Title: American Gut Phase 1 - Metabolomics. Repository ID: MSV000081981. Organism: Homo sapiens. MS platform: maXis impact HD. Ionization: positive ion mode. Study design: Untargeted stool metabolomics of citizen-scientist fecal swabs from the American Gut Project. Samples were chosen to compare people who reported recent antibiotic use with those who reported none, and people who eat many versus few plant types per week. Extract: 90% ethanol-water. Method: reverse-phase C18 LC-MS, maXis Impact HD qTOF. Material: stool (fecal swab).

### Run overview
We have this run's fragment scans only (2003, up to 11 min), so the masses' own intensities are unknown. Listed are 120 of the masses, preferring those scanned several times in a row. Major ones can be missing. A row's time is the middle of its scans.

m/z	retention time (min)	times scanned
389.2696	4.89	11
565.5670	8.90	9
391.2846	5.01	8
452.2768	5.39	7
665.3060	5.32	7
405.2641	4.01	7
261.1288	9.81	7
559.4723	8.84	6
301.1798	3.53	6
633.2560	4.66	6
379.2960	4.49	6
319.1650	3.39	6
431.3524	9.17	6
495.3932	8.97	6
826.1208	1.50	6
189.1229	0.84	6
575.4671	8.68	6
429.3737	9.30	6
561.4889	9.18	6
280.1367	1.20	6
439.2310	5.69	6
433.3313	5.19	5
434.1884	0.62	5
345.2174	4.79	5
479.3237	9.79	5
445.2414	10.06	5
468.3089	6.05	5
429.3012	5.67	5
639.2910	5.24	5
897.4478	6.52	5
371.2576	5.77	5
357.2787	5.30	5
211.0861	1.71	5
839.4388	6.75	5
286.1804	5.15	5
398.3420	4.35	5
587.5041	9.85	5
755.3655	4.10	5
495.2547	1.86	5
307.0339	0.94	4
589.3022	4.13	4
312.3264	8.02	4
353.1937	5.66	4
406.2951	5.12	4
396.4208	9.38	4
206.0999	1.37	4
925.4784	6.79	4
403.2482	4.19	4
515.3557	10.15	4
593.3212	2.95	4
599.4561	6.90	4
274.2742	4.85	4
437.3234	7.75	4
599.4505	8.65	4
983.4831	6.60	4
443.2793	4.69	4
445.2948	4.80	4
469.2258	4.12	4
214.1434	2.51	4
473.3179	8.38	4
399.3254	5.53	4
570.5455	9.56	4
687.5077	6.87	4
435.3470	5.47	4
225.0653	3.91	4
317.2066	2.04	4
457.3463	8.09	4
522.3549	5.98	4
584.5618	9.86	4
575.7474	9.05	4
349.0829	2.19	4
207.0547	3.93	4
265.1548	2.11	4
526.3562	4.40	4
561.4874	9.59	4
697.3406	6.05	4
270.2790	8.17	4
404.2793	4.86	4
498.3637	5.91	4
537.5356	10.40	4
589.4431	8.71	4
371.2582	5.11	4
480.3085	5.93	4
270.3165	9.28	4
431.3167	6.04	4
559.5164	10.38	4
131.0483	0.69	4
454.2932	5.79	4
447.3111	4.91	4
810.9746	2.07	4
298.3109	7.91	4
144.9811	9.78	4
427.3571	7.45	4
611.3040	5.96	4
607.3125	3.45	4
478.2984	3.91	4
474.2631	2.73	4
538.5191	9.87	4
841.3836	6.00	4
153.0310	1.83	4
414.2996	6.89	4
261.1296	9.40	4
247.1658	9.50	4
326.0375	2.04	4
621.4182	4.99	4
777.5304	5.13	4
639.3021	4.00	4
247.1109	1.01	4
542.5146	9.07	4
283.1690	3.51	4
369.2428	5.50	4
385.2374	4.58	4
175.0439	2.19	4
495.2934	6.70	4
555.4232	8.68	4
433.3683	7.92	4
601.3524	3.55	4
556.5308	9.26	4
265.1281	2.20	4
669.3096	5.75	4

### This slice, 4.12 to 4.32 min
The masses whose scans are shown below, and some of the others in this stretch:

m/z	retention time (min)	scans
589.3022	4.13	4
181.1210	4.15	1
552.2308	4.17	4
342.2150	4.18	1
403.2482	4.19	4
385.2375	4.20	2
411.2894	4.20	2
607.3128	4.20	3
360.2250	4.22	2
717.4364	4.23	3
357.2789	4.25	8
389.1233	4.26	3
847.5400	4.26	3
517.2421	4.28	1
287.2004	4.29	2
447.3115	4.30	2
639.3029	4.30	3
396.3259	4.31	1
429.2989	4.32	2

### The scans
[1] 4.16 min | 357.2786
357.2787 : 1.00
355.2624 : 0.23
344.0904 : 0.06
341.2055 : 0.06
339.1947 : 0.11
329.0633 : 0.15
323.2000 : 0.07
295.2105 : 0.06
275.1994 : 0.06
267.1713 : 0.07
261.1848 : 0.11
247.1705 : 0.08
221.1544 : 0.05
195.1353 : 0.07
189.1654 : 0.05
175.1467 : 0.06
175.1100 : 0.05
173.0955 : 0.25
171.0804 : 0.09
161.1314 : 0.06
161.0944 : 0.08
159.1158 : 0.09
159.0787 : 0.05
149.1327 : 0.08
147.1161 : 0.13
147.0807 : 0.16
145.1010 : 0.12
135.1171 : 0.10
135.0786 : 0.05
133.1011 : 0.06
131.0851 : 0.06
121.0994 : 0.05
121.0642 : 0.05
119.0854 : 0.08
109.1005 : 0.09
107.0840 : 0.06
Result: Ion formula C24H37O2+; adduct and structure open. Estimated probability 0.98.
Annotated peaks:
- 109.1005: C8H13+
- 119.0854: C9H11+
- 121.0642: C8H9O+
- 131.0851: C10H11+
- 133.1011: C10H13+
- 135.1171: C10H15+
- 145.1010: C11H13+
- 147.0807: C10H11O+
- 147.1161: C11H15+
- 149.1327: C11H17+
- 159.1158: C12H15+ (loss of C12H22O2)
- 161.1314: C12H17+ (loss of C12H20O2)
- 171.0804: C12H11O+ (loss of C12H26O)
- 173.0955: C12H13O+ (loss of C12H24O)
- 175.1100: C12H15O+ (loss of C12H22O)
- 175.1467: C13H19+ (loss of C11H18O2)
- 261.1848: C17H25O2+ (loss of C7H12)
- 275.1994: C18H27O2+ (loss of C6H10)
- 357.2787: C24H37O2+ (precursor)

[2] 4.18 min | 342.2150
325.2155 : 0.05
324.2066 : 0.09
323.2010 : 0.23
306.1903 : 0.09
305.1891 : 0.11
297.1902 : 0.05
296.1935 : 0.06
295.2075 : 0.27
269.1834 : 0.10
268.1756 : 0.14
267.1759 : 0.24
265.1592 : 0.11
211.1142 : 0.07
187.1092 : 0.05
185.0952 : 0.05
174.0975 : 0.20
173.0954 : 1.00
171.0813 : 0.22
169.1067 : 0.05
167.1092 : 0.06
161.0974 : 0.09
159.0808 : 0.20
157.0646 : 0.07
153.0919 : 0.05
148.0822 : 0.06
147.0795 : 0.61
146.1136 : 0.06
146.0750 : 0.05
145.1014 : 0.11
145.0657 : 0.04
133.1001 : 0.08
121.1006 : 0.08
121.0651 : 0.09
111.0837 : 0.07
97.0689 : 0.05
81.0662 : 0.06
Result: Tentative composition C22H29O3+. What was isolated is the M+1 isotope of that ion. Estimated probability 0.89.

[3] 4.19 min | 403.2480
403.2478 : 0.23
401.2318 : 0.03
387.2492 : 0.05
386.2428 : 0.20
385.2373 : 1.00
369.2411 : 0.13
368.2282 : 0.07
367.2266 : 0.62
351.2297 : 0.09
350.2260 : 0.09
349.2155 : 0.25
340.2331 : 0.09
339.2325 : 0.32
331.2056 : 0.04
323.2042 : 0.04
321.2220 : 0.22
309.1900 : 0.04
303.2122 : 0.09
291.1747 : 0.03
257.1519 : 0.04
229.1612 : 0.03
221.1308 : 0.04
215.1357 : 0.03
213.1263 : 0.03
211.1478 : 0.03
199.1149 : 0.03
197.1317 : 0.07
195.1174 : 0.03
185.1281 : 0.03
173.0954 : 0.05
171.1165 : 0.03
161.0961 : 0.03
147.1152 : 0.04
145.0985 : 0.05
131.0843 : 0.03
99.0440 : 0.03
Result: Level 3: C24H34O5 | [M+H]+ | Dehydrocholic acid or isomer | CC(CCC(=O)O)C1CCC2C3C(=O)CC4CC(=O)CCC4(C)C3CC(=O)C12C.
Annotated peaks:
- 131.0843: C10H11+
- 171.1165: C13H15+
- 173.0954: C12H13O+
- 197.1317: C15H17+
- 211.1478: C16H19+ (loss of C8H16O5)
- 213.1263: C15H17O+ (loss of C9H18O4)
- 257.1519: C17H21O2+ (loss of C7H14O3)
- 291.1747: C21H23O+
- 331.2056: C24H27O+
- 339.2325: C23H31O2+ (loss of CH2O2 + H2O)
- 349.2155: C24H29O2+ (loss of 3 H2O)
- 367.2266: C24H31O3+ (loss of 2 H2O)
- 385.2373: C24H33O4+ (loss of H2O)
- 403.2478: C24H35O5+ (precursor)

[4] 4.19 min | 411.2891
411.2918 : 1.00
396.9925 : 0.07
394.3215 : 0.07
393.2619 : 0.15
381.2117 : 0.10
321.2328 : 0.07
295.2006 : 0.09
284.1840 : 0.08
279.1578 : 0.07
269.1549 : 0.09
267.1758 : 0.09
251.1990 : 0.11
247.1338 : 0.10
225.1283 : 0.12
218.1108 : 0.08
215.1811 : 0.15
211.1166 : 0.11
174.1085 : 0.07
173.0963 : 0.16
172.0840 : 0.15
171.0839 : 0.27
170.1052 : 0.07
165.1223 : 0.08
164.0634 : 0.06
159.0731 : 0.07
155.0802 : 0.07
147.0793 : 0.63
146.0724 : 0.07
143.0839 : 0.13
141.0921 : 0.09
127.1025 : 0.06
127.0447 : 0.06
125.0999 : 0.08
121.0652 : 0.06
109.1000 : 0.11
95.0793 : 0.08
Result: Fragments with one fitting formula: 165.1223 C6H17N2O3+, 121.0652 C8H9O+, 109.1000 C8H13+.

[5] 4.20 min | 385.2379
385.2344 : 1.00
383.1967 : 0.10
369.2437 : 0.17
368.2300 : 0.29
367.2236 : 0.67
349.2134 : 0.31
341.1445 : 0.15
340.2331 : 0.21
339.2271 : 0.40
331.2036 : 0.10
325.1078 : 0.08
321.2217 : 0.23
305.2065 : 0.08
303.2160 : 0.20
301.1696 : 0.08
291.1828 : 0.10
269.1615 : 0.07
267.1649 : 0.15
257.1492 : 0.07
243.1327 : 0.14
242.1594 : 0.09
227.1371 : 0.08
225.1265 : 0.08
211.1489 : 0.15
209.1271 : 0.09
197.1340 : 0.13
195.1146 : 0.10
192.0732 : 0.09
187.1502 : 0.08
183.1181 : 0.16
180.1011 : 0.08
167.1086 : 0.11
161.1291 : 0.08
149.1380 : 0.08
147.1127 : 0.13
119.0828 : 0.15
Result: Elutes with scan 3, and together they fit one molecule, C24H34O5, as [M+H]+ there and [M+H-H2O]+ here. That would make the ion C24H33O4+.

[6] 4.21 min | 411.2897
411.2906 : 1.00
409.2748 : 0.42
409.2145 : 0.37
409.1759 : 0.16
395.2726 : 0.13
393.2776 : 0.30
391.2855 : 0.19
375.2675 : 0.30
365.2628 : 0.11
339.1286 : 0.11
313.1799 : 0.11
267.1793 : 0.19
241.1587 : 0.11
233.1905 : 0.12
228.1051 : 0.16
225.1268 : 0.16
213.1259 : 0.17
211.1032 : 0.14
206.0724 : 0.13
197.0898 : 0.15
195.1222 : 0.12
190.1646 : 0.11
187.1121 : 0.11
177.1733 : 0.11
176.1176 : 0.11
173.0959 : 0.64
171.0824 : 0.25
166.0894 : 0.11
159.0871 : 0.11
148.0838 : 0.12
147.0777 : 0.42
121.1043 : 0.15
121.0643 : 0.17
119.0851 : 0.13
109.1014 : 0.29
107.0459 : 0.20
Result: Losses from the precursor: H2O to 393.2776, 2 H2O to 375.2675. Fragments with one fitting formula: 119.0851 C9H11+, 109.1014 C8H13+.

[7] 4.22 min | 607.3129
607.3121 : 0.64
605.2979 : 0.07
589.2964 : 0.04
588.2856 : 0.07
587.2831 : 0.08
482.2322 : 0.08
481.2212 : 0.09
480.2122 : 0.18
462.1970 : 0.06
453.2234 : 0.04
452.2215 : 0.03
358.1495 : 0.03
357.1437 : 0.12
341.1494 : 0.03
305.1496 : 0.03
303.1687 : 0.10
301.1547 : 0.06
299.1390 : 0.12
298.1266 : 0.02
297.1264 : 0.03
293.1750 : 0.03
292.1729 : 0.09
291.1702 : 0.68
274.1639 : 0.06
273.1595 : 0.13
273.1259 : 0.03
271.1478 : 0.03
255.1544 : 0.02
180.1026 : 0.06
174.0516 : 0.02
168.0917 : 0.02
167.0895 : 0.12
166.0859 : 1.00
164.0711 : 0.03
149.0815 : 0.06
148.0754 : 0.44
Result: Tentative composition C33H43N4O7+. Estimated probability 0.88.
Annotated peaks:
- 148.0754: C9H10NO+
- 166.0859: C9H12NO2+
- 273.1595: C16H21N2O2+
- 291.1702: C16H23N2O3+
- 299.1390: C17H19N2O3+
- 301.1547: C17H21N2O3+
- 303.1687: C17H23N2O3+
- 357.1437: C19H21N2O5+
- 480.2122: C26H30N3O6+ (loss of C7H13NO)
- 481.2212: C28H33O7+ (loss of C5H10N4)
- 482.2322: C31H32NO4+
- 607.3121: C33H43N4O7+ (precursor)

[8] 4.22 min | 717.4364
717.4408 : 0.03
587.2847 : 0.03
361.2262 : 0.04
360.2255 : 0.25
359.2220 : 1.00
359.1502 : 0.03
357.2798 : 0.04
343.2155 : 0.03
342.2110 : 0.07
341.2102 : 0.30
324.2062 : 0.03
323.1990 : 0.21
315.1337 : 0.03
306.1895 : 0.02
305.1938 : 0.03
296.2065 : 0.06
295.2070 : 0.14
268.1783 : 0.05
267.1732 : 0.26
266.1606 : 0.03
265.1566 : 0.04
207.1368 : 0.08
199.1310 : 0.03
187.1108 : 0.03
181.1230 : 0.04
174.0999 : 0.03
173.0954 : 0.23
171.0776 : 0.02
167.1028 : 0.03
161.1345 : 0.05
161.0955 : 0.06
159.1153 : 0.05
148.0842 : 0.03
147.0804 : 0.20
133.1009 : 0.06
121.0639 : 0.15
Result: Tentative composition C44H61O8+. Estimated probability 0.54.
Annotated peaks:
- 121.0639: C8H9O+
- 133.1009: C10H13+
- 147.0804: C10H11O+
- 159.1153: C12H15+
- 161.0955: C11H13O+
- 173.0954: C12H13O+
- 207.1368: C13H19O2+
- 267.1732: C19H23O+
- 323.1990: C22H27O2+
- 341.2102: C22H29O3+
- 359.2220: C22H31O4+
- 717.4408: C44H61O8+ (precursor)

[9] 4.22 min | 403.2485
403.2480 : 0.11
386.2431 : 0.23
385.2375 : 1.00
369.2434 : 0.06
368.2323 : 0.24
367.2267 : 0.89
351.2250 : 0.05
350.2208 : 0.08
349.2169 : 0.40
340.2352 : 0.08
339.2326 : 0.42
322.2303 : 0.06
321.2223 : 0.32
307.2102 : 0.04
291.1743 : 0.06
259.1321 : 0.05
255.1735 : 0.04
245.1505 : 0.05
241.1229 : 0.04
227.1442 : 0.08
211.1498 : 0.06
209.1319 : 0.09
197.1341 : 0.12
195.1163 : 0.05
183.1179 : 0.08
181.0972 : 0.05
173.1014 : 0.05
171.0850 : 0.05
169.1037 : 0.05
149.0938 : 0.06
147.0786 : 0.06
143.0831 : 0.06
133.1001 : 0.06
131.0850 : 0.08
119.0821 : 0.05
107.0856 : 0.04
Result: [M+H]+ of C24H34O5; probably Dehydrocholic acid, CC(CCC(=O)O)C1CCC2C3C(=O)CC4CC(=O)CCC4(C)C3CC(=O)C12C or a near isomer. A better scan would help confirm this. Estimated probability 0.76.
Annotated peaks:
- 107.0856: C8H11+
- 131.0850: C10H11+
- 133.1001: C10H13+
- 195.1163: C15H15+
- 209.1319: C16H17+ (loss of C8H18O5)
- 255.1735: C18H23O+ (loss of C6H12O4)
- 259.1321: C16H19O3+ (loss of C8H16O2)
- 291.1743: C21H23O+
- 367.2267: C24H31O3+ (loss of 2 H2O)
- 385.2375: C24H33O4+ (loss of H2O)
- 403.2480: C24H35O5+ (precursor)
Chance of each structure for C24H34O5 [M+H]+:
- Dehydrocholic acid, CC(CCC(=O)O)C1CCC2C3C(=O)CC4CC(=O)CCC4(C)C3CC(=O)C12C: 0.40
- CC(CCC(=O)O)C1CCC2C3CC(=O)C4CC(=O)CCC4(C)C3CC(=O)C12C: 0.17
- 3,12,15-Trioxo-5beta-cholan-24-oic Acid, CC(CCC(=O)O)C1CC(=O)C2C3CCC4CC(=O)CCC4(C)C3CC(=O)C12C: 0.05
- 1,3,7-Trioxo-5beta-cholan-24-oic Acid, CC(CCC(=O)O)C1CCC2C3C(=O)CC4CC(=O)CC(=O)C4(C)C3CCC12C: 0.04
- other: 0.34

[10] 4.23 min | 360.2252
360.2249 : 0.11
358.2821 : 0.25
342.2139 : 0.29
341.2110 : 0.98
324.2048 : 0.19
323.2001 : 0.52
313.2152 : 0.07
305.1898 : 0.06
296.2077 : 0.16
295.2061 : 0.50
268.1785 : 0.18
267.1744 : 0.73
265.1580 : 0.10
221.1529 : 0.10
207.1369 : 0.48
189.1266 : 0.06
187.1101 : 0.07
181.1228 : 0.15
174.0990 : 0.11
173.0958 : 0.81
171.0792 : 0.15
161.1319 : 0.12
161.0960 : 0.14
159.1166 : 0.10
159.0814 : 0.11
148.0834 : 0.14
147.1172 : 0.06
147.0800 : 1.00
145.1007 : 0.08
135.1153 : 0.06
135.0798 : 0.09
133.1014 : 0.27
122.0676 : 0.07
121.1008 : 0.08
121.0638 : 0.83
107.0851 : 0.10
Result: Fragments with one fitting formula: 161.1319 C12H17+, 159.1166 C12H15+, 145.1007 C11H13+, 133.1014 C10H13+, 121.1008 C9H13+, 107.0851 C8H11+.

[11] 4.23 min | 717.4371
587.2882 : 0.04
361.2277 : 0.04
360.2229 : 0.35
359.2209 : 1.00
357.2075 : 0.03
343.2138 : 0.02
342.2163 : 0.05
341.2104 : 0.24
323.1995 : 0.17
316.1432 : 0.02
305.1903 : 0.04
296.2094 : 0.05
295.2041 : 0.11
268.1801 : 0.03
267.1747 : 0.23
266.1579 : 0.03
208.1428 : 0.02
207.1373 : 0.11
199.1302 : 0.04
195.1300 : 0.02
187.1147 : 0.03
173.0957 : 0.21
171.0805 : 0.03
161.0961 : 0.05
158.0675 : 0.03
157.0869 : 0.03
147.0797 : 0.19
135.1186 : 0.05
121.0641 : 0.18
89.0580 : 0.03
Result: Tentative composition C44H61O8+. Estimated probability 0.54.
Annotated peaks:
- 121.0641: C8H9O+
- 147.0797: C10H11O+
- 161.0961: C11H13O+
- 173.0957: C12H13O+
- 207.1373: C13H19O2+
- 267.1747: C19H23O+
- 295.2041: C21H27O+
- 323.1995: C22H27O2+
- 341.2104: C22H29O3+
- 359.2209: C22H31O4+

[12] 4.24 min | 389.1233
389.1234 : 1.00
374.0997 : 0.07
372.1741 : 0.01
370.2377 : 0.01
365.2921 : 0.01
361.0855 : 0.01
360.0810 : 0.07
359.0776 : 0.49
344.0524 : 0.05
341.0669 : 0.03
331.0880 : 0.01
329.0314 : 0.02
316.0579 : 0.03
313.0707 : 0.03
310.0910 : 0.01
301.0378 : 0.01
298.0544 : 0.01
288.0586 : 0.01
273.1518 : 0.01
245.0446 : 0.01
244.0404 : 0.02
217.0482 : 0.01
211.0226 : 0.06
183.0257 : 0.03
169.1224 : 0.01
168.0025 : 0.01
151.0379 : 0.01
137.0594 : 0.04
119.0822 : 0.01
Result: Ion formula C20H21O8+; adduct and structure open. A better scan would help confirm this.

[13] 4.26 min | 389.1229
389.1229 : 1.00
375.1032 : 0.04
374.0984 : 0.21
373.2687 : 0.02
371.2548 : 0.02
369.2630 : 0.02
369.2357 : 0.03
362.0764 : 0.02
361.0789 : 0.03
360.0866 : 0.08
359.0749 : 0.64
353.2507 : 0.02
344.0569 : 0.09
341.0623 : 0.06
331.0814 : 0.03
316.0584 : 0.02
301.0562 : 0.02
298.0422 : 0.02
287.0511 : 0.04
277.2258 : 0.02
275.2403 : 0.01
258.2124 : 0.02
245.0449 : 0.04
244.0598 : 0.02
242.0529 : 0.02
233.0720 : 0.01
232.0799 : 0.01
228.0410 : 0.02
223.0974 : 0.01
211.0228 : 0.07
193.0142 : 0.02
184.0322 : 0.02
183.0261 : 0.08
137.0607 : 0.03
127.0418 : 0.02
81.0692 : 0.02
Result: Ion C20H21O8+, likely [M+H]+ of C20H20O8; structure open. A better scan would help confirm this. Estimated probability 0.78.
Annotated peaks:
- 211.0228: C9H7O6+ (loss of C11H14O2)
- 331.0814: C17H15O7+ (loss of C3H6O)
- 341.0623: C18H13O7+
- 359.0749: C18H15O8+ (loss of C2H6)
- 374.0984: C19H18O8+•
- 389.1229: C20H21O8+ (precursor)

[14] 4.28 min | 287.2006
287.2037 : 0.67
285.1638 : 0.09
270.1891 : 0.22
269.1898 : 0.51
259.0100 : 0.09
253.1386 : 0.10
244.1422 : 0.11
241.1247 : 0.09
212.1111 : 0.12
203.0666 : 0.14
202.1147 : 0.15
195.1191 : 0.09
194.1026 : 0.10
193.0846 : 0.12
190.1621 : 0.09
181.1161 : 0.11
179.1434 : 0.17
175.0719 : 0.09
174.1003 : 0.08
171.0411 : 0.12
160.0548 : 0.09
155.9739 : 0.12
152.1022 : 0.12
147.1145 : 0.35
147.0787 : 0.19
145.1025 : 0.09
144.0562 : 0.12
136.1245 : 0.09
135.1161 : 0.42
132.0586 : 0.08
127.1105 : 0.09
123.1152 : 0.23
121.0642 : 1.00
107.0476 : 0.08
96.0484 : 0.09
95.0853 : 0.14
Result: Ranked ion formulas (unconfirmed): C19H27O2+ 0.82. If right, neutral C19H26O2, [M+H]+. Assuming C19H27O2+: fragment formulas: 269.1898 C19H25O+, 135.1161 C10H15+, 127.1105 C8H15O+, 121.0642 C8H9O+, 95.0853 C7H11+. Losses from the precursor: H2O to 269.1898.

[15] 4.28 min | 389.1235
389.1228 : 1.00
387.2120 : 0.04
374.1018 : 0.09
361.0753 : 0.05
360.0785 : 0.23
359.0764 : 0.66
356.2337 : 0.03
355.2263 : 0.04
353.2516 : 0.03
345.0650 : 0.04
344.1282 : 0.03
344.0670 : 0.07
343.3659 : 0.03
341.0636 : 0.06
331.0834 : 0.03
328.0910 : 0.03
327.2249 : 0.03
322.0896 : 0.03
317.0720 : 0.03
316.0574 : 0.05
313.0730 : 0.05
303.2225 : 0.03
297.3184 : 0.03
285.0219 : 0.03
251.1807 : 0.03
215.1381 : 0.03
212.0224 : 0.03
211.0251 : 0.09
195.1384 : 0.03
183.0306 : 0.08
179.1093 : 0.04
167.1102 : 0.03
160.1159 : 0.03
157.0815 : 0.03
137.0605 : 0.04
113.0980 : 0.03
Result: Ion C20H21O8+, likely [M+H]+ of C20H20O8; structure open. Estimated probability 0.83. Class: Flavonoids.
Annotated peaks:
- 341.0636: C18H13O7+
- 359.0764: C18H15O8+ (loss of C2H6)
- 389.1228: C20H21O8+ (precursor)

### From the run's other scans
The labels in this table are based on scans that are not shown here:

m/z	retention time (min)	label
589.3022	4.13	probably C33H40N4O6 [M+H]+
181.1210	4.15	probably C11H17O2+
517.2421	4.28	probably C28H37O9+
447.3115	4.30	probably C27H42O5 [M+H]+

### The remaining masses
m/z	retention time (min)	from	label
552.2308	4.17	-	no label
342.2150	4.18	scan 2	perhaps an isotope peak of C22H29O3+
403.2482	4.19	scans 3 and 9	likely Dehydrocholic acid or an isomer, C24H34O5 [M+H]+
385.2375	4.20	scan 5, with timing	probably [M+H-H2O]+ of the molecule that gives 403.2482 (likely Dehydrocholic acid or an isomer)
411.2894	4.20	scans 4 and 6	no label
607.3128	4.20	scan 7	tentatively C33H43N4O7+
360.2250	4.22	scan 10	no label
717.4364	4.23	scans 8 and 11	tentatively C44H61O8+
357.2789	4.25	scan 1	C24H37O2+
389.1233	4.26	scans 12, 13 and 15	probably C20H20O8 [M+H]+
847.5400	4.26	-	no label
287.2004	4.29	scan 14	no label
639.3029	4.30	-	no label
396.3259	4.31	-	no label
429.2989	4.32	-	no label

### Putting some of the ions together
- At 4.19 min, 2 masses probably come from one molecule, likely Dehydrocholic acid or an isomer (C24H34O5): 403.2482 [M+H]+ and 385.2375 [M+H-H2O]+.